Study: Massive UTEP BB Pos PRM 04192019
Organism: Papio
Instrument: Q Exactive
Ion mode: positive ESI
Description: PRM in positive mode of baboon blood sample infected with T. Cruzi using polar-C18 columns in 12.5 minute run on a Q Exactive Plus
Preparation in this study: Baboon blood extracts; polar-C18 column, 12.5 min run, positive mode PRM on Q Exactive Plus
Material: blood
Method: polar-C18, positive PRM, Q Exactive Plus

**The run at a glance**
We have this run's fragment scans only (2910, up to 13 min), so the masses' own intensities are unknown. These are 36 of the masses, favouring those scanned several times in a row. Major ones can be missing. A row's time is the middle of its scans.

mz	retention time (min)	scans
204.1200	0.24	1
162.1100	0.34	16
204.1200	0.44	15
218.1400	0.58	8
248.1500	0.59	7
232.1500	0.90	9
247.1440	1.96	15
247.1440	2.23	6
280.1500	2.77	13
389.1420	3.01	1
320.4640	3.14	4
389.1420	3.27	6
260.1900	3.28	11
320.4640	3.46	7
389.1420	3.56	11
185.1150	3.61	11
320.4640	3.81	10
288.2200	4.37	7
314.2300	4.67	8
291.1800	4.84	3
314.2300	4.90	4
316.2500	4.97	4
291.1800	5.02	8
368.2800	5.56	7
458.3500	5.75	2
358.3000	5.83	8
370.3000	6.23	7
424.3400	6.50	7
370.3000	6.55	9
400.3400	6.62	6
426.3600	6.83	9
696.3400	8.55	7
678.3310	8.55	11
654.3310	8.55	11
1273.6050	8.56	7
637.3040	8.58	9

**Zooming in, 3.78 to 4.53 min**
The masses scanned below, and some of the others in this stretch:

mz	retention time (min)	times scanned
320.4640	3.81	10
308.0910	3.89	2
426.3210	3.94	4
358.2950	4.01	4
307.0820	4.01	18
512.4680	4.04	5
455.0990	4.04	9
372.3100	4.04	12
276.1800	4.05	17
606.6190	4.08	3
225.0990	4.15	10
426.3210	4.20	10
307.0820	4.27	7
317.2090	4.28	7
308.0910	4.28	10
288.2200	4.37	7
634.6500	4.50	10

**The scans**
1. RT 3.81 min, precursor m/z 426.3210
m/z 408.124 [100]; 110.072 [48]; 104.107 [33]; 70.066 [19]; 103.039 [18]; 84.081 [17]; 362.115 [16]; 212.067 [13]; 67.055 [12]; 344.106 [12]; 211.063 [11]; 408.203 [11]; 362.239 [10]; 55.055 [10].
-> By mass alone: 104.107 C5H14NO+, 103.039 C4H7O3+, 84.081 C5H10N+, 70.066 C4H8N+, 67.055 C5H7+, 55.055 C4H7+. Possible markers: 104.107 (choline), 84.081 (lysine or pipecolate immonium), 70.066 (proline immonium). Formula: undetermined. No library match.

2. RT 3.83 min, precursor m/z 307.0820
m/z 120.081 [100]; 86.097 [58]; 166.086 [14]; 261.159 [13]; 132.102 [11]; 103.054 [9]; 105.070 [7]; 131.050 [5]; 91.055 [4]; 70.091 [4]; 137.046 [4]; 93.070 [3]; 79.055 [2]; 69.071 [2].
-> By mass alone: 105.070 C8H9+, 103.054 C8H7+, 86.097 C5H12N+. Possible markers: 86.097 (leucine or isoleucine immonium). Formula: undetermined. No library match.

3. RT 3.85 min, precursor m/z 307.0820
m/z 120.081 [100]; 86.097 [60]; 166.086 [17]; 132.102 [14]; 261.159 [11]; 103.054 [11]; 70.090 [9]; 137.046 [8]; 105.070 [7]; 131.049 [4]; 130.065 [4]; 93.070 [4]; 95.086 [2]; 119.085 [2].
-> By mass alone: 105.070 C8H9+, 103.054 C8H7+, 86.097 C5H12N+. Possible markers: 86.097 (leucine or isoleucine immonium). Formula: undetermined. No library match.

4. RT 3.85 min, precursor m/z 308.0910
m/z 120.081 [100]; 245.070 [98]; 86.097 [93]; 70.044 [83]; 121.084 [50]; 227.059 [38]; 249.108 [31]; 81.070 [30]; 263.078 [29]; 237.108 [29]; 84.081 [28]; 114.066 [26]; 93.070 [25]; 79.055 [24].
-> By mass alone: 120.081 C8H10N+, 93.070 C7H9+, 86.097 C5H12N+, 84.081 C5H10N+, 81.070 C6H9+, 79.055 C6H7+. Possible markers: 120.081 (phenylalanine immonium), 86.097 (leucine or isoleucine immonium), 84.081 (lysine or pipecolate immonium). Formula: undetermined. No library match.

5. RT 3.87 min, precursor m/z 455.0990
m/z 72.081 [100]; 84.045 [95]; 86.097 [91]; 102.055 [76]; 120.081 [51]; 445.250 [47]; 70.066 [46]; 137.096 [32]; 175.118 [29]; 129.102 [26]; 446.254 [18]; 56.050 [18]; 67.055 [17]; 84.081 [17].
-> By mass alone: 120.081 C8H10N+, 102.055 C4H8NO2+, 86.097 C5H12N+, 84.081 C5H10N+, 84.045 C4H6NO+, 72.081 C4H10N+, 70.066 C4H8N+, 67.055 C5H7+, 56.050 C3H6N+. Possible markers: 120.081 (phenylalanine immonium), 84.081 (lysine or pipecolate immonium), 84.045 (glutamate or glutamine fragment). Formula: undetermined. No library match.

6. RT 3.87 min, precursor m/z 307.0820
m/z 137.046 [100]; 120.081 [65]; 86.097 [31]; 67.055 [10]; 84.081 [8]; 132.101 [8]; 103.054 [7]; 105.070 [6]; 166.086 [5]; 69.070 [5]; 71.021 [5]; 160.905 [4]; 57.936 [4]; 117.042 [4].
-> By mass alone: 86.097 C5H12N+, 84.081 C5H10N+, 67.055 C5H7+. Possible markers: 86.097 (leucine or isoleucine immonium). Formula: undetermined. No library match.

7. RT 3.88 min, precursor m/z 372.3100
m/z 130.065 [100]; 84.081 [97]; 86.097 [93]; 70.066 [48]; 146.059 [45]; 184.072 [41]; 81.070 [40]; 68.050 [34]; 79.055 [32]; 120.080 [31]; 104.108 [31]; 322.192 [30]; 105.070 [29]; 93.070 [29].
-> Tentative formulas, best first: C21H42NO4+ 0.57. If C21H42NO4+: peaks explained: 130.065 C9H8N+, 120.080 C8H10N+, 105.070 C8H9+, 104.108 C5H14NO+, 93.070 C7H9+, 86.097 C5H12N+, 84.081 C5H10N+, 81.070 C6H9+, 79.055 C6H7+, 70.066 C4H8N+, 68.050 C4H6N+. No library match.

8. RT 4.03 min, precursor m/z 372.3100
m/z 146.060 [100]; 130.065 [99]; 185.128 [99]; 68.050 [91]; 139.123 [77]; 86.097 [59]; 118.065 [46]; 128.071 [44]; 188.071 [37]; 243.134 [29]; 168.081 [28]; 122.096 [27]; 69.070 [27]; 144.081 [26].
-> Tentative composition C21H42NO4+. This scan alone may not settle the call.
Annotated peaks:
68.050 C4H6N+
69.070 C5H9+
86.097 C5H12N+
118.065 C8H8N+
122.096 C8H12N+
128.071 C6H10NO2+
130.065 C9H8N+
144.081 C10H10N+

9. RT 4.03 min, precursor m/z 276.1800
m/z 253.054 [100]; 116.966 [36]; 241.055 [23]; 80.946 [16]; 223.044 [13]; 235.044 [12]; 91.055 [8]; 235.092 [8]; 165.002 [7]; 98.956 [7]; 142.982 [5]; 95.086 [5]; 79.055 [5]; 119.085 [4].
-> By mass alone: 95.086 C7H11+, 91.055 C7H7+. Formula: undetermined. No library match.

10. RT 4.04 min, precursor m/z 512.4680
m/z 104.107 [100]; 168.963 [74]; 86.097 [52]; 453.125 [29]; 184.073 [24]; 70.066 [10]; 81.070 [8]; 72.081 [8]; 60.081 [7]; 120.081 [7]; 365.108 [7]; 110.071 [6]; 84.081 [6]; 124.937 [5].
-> By mass alone: 104.107 C5H14NO+, 86.097 C5H12N+, 84.081 C5H10N+, 81.070 C6H9+, 72.081 C4H10N+, 70.066 C4H8N+, 60.081 C3H10N+. Possible markers: 104.107 (choline). Formula: undetermined. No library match.

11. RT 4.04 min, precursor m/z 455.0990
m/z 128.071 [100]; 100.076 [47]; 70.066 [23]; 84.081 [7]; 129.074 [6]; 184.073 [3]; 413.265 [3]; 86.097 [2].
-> By mass alone: 84.081 C5H10N+, 70.066 C4H8N+. Possible markers: 70.066 (proline immonium). Formula: undetermined. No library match.

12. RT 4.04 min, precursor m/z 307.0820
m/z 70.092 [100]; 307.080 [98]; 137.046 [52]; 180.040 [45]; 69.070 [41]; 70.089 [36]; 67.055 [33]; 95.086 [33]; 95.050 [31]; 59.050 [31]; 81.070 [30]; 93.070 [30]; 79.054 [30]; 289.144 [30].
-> Tentative composition C16H11N4O3+. This scan alone may not settle the call.

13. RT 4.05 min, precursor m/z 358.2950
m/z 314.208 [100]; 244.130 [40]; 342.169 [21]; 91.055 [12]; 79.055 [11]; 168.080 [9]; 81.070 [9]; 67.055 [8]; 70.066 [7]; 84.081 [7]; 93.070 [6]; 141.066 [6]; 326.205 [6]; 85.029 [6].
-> Tentative composition C20H40NO4+. This scan alone may not settle the call.

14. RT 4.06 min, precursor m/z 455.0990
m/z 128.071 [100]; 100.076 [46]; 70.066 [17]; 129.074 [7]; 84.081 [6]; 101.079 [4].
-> By mass alone: 84.081 C5H10N+, 70.066 C4H8N+. Possible markers: 70.066 (proline immonium). Formula: undetermined. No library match.

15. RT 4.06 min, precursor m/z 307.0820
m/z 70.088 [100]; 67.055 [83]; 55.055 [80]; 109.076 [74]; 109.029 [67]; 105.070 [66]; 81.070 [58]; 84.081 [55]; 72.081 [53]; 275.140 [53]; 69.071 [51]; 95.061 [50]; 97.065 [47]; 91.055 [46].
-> Tentative composition C16H11N4O3+. This scan alone may not settle the call.

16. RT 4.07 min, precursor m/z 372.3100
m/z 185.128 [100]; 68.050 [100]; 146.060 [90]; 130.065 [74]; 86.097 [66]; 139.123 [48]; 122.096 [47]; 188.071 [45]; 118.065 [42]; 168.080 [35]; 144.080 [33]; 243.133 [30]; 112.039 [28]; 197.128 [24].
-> Tentative composition C21H42NO4+. This scan alone may not settle the call.
Annotated peaks:
68.050 C4H6N+
86.097 C5H12N+
112.039 C5H6NO2+
118.065 C8H8N+
122.096 C8H12N+
130.065 C9H8N+
144.080 C10H10N+

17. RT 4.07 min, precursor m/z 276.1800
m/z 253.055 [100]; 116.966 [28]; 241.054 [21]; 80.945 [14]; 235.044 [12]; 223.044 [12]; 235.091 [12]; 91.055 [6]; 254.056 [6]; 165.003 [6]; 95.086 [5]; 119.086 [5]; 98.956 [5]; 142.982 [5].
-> By mass alone: 119.086 C9H11+, 95.086 C7H11+, 91.055 C7H7+. Formula: undetermined. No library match.

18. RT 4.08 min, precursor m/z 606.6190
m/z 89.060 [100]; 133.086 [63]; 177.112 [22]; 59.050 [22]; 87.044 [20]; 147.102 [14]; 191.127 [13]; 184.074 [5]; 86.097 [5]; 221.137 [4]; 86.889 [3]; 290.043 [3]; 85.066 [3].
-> By mass alone: 89.060 C4H9O2+, 87.044 C4H7O2+, 59.050 C3H7O+. Possible markers: 89.060 (polyethylene glycol unit). Formula: undetermined. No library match.

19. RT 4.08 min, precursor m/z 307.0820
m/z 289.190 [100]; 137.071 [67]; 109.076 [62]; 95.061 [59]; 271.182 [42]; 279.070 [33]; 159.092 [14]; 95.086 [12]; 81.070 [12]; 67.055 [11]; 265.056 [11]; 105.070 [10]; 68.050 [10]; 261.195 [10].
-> Tentative composition C15H15O7+. This scan alone may not settle the call.

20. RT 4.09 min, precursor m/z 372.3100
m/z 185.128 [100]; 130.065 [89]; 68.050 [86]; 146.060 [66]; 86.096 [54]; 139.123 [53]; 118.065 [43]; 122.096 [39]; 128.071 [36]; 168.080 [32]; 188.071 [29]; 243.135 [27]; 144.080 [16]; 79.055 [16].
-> Tentative composition C21H42NO4+. This scan alone may not settle the call.
Annotated peaks:
68.050 C4H6N+
79.055 C6H7+
86.096 C5H12N+
118.065 C8H8N+
122.096 C8H12N+
128.071 C6H10NO2+
130.065 C9H8N+
144.080 C10H10N+

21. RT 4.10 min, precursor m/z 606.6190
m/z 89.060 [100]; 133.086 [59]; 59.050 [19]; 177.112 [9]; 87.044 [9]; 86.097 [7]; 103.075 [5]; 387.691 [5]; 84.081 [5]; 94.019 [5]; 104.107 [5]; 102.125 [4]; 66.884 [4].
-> By mass alone: 89.060 C4H9O2+, 87.044 C4H7O2+, 86.097 C5H12N+, 59.050 C3H7O+. Possible markers: 89.060 (polyethylene glycol unit). Formula: undetermined. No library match.

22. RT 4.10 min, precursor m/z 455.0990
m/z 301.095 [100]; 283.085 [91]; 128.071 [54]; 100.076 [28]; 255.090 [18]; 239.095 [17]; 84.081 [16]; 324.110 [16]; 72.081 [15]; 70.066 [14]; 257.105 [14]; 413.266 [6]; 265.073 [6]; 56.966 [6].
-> Likely metal adduct ion.

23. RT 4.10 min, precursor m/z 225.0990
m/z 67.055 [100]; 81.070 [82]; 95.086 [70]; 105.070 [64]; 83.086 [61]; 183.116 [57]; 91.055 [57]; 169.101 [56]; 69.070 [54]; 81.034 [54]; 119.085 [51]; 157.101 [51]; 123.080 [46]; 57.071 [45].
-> By mass alone: 105.070 C8H9+, 95.086 C7H11+, 91.055 C7H7+, 83.086 C6H11+, 81.070 C6H9+, 69.070 C5H9+, 67.055 C5H7+, 57.071 C4H9+. Possible markers: 91.055 (benzyl or tropylium). Formula: undetermined. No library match.

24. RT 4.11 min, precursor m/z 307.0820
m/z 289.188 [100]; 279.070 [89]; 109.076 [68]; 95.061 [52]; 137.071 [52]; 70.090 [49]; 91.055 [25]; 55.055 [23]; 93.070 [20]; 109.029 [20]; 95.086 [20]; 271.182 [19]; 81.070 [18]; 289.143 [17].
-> Tentative composition C16H11N4O3+. This scan alone may not settle the call.

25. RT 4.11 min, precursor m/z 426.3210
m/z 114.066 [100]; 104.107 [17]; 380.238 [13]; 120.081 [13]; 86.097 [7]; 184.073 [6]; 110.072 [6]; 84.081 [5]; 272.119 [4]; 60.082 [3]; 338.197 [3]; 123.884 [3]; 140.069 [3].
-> By mass alone: 104.107 C5H14NO+, 86.097 C5H12N+, 84.081 C5H10N+. Possible markers: 104.107 (choline). Formula: undetermined. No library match.

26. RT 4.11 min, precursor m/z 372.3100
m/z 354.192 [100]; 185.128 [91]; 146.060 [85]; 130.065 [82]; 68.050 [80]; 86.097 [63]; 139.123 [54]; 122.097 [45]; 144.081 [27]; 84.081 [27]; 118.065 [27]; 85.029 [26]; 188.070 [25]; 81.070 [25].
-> Tentative composition C21H42NO4+. This scan alone may not settle the call.
Annotated peaks:
68.050 C4H6N+
81.070 C6H9+
84.081 C5H10N+
85.029 C4H5O2+
86.097 C5H12N+
118.065 C8H8N+
122.097 C8H12N+
130.065 C9H8N+
144.081 C10H10N+

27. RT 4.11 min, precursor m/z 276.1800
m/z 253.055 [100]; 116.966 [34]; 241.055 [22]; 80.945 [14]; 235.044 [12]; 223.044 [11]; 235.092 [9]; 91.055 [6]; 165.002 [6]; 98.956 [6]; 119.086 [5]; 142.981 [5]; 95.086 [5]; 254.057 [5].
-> By mass alone: 119.086 C9H11+, 91.055 C7H7+. Formula: undetermined. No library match.

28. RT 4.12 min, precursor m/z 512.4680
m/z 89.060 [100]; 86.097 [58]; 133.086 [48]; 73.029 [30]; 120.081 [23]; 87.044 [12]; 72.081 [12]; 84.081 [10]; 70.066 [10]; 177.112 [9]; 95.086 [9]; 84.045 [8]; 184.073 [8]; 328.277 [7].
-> By mass alone: 120.081 C8H10N+, 95.086 C7H11+, 89.060 C4H9O2+, 87.044 C4H7O2+, 86.097 C5H12N+, 84.081 C5H10N+, 84.045 C4H6NO+, 73.029 C3H5O2+, 72.081 C4H10N+, 70.066 C4H8N+. Possible markers: 120.081 (phenylalanine immonium), 89.060 (polyethylene glycol unit). Formula: undetermined. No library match.

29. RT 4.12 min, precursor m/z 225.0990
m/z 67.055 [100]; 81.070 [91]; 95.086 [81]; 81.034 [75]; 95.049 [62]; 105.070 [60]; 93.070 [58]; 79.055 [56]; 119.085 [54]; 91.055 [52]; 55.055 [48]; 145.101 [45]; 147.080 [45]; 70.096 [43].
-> By mass alone: 105.070 C8H9+, 95.086 C7H11+, 93.070 C7H9+, 91.055 C7H7+, 81.070 C6H9+, 79.055 C6H7+, 67.055 C5H7+, 55.055 C4H7+. Possible markers: 91.055 (benzyl or tropylium). Formula: undetermined. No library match.

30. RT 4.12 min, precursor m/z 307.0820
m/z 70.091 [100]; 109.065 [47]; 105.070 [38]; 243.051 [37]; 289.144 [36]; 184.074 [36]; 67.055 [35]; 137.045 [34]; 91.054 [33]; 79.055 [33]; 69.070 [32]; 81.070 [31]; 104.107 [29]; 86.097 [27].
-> By mass alone: 105.070 C8H9+, 104.107 C5H14NO+, 91.054 C7H7+, 86.097 C5H12N+, 81.070 C6H9+, 79.055 C6H7+, 69.070 C5H9+, 67.055 C5H7+. Possible markers: 104.107 (choline), 91.054 (benzyl or tropylium). Formula: undetermined. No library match.

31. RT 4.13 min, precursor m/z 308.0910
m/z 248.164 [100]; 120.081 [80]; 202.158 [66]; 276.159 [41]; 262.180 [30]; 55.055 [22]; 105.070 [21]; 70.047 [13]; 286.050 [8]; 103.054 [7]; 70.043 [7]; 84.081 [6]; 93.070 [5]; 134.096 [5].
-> By mass alone: 105.070 C8H9+, 103.054 C8H7+, 93.070 C7H9+, 84.081 C5H10N+, 55.055 C4H7+. Formula: undetermined. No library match.

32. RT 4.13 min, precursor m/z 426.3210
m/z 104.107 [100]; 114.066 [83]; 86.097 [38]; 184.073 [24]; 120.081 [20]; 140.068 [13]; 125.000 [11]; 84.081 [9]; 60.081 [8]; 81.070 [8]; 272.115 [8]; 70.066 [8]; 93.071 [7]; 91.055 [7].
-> By mass alone: 104.107 C5H14NO+, 93.071 C7H9+, 91.055 C7H7+, 86.097 C5H12N+, 84.081 C5H10N+, 81.070 C6H9+, 70.066 C4H8N+, 60.081 C3H10N+. Possible markers: 104.107 (choline). Formula: undetermined. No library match.

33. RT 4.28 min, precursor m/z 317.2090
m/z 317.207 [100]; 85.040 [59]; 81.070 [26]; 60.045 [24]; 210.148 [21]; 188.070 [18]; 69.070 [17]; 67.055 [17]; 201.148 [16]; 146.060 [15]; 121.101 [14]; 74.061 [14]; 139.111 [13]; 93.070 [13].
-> By mass alone: 93.070 C7H9+, 85.040 C3H5N2O+, 81.070 C6H9+, 74.061 C3H8NO+, 69.070 C5H9+, 67.055 C5H7+, 60.045 C2H6NO+. Formula: undetermined. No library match.

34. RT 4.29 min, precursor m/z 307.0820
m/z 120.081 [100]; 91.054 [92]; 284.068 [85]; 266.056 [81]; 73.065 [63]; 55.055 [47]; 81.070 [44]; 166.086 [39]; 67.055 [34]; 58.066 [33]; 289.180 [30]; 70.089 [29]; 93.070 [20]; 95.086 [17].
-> Tentative composition C16H11N4O3+. This scan alone may not settle the call.

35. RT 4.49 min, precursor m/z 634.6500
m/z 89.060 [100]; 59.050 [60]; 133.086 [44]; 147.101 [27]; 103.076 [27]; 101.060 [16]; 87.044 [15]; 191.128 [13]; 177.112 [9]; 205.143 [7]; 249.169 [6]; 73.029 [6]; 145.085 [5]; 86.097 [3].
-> By mass alone: 89.060 C4H9O2+, 87.044 C4H7O2+, 73.029 C3H5O2+, 59.050 C3H7O+. Possible markers: 89.060 (polyethylene glycol unit). Formula: undetermined. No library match.

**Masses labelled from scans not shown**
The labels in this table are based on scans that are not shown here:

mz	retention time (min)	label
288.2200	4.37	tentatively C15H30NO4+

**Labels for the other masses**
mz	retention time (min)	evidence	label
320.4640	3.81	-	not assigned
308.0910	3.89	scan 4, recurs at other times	not assigned (perhaps background, or a peak's tail)
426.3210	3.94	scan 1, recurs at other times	not assigned (perhaps background, or a peak's tail)
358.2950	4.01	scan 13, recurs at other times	tentatively C20H40NO4+ (perhaps background, or a peak's tail)
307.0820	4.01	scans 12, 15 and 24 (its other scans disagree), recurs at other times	tentatively C16H11N4O3+ (perhaps background, or a peak's tail)
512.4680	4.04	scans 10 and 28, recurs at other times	not assigned (perhaps background, or a peak's tail)
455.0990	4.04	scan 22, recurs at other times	probably a metal adduct ion (perhaps background, or a peak's tail)
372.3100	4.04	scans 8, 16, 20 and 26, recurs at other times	tentatively C21H42NO4+ (perhaps background, or a peak's tail)
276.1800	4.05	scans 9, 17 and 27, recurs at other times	not assigned (perhaps background, or a peak's tail)
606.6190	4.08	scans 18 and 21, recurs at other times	not assigned (perhaps background, or a peak's tail)
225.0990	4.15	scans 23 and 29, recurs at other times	not assigned (perhaps background, or a peak's tail)
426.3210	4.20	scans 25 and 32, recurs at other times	not assigned (perhaps background, or a peak's tail)
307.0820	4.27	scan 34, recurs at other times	tentatively C16H11N4O3+ (perhaps background, or a peak's tail)
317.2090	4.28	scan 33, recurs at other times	not assigned (perhaps background, or a peak's tail)
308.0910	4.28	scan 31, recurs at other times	not assigned (perhaps background, or a peak's tail)
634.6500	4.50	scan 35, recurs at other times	not assigned (perhaps background, or a peak's tail)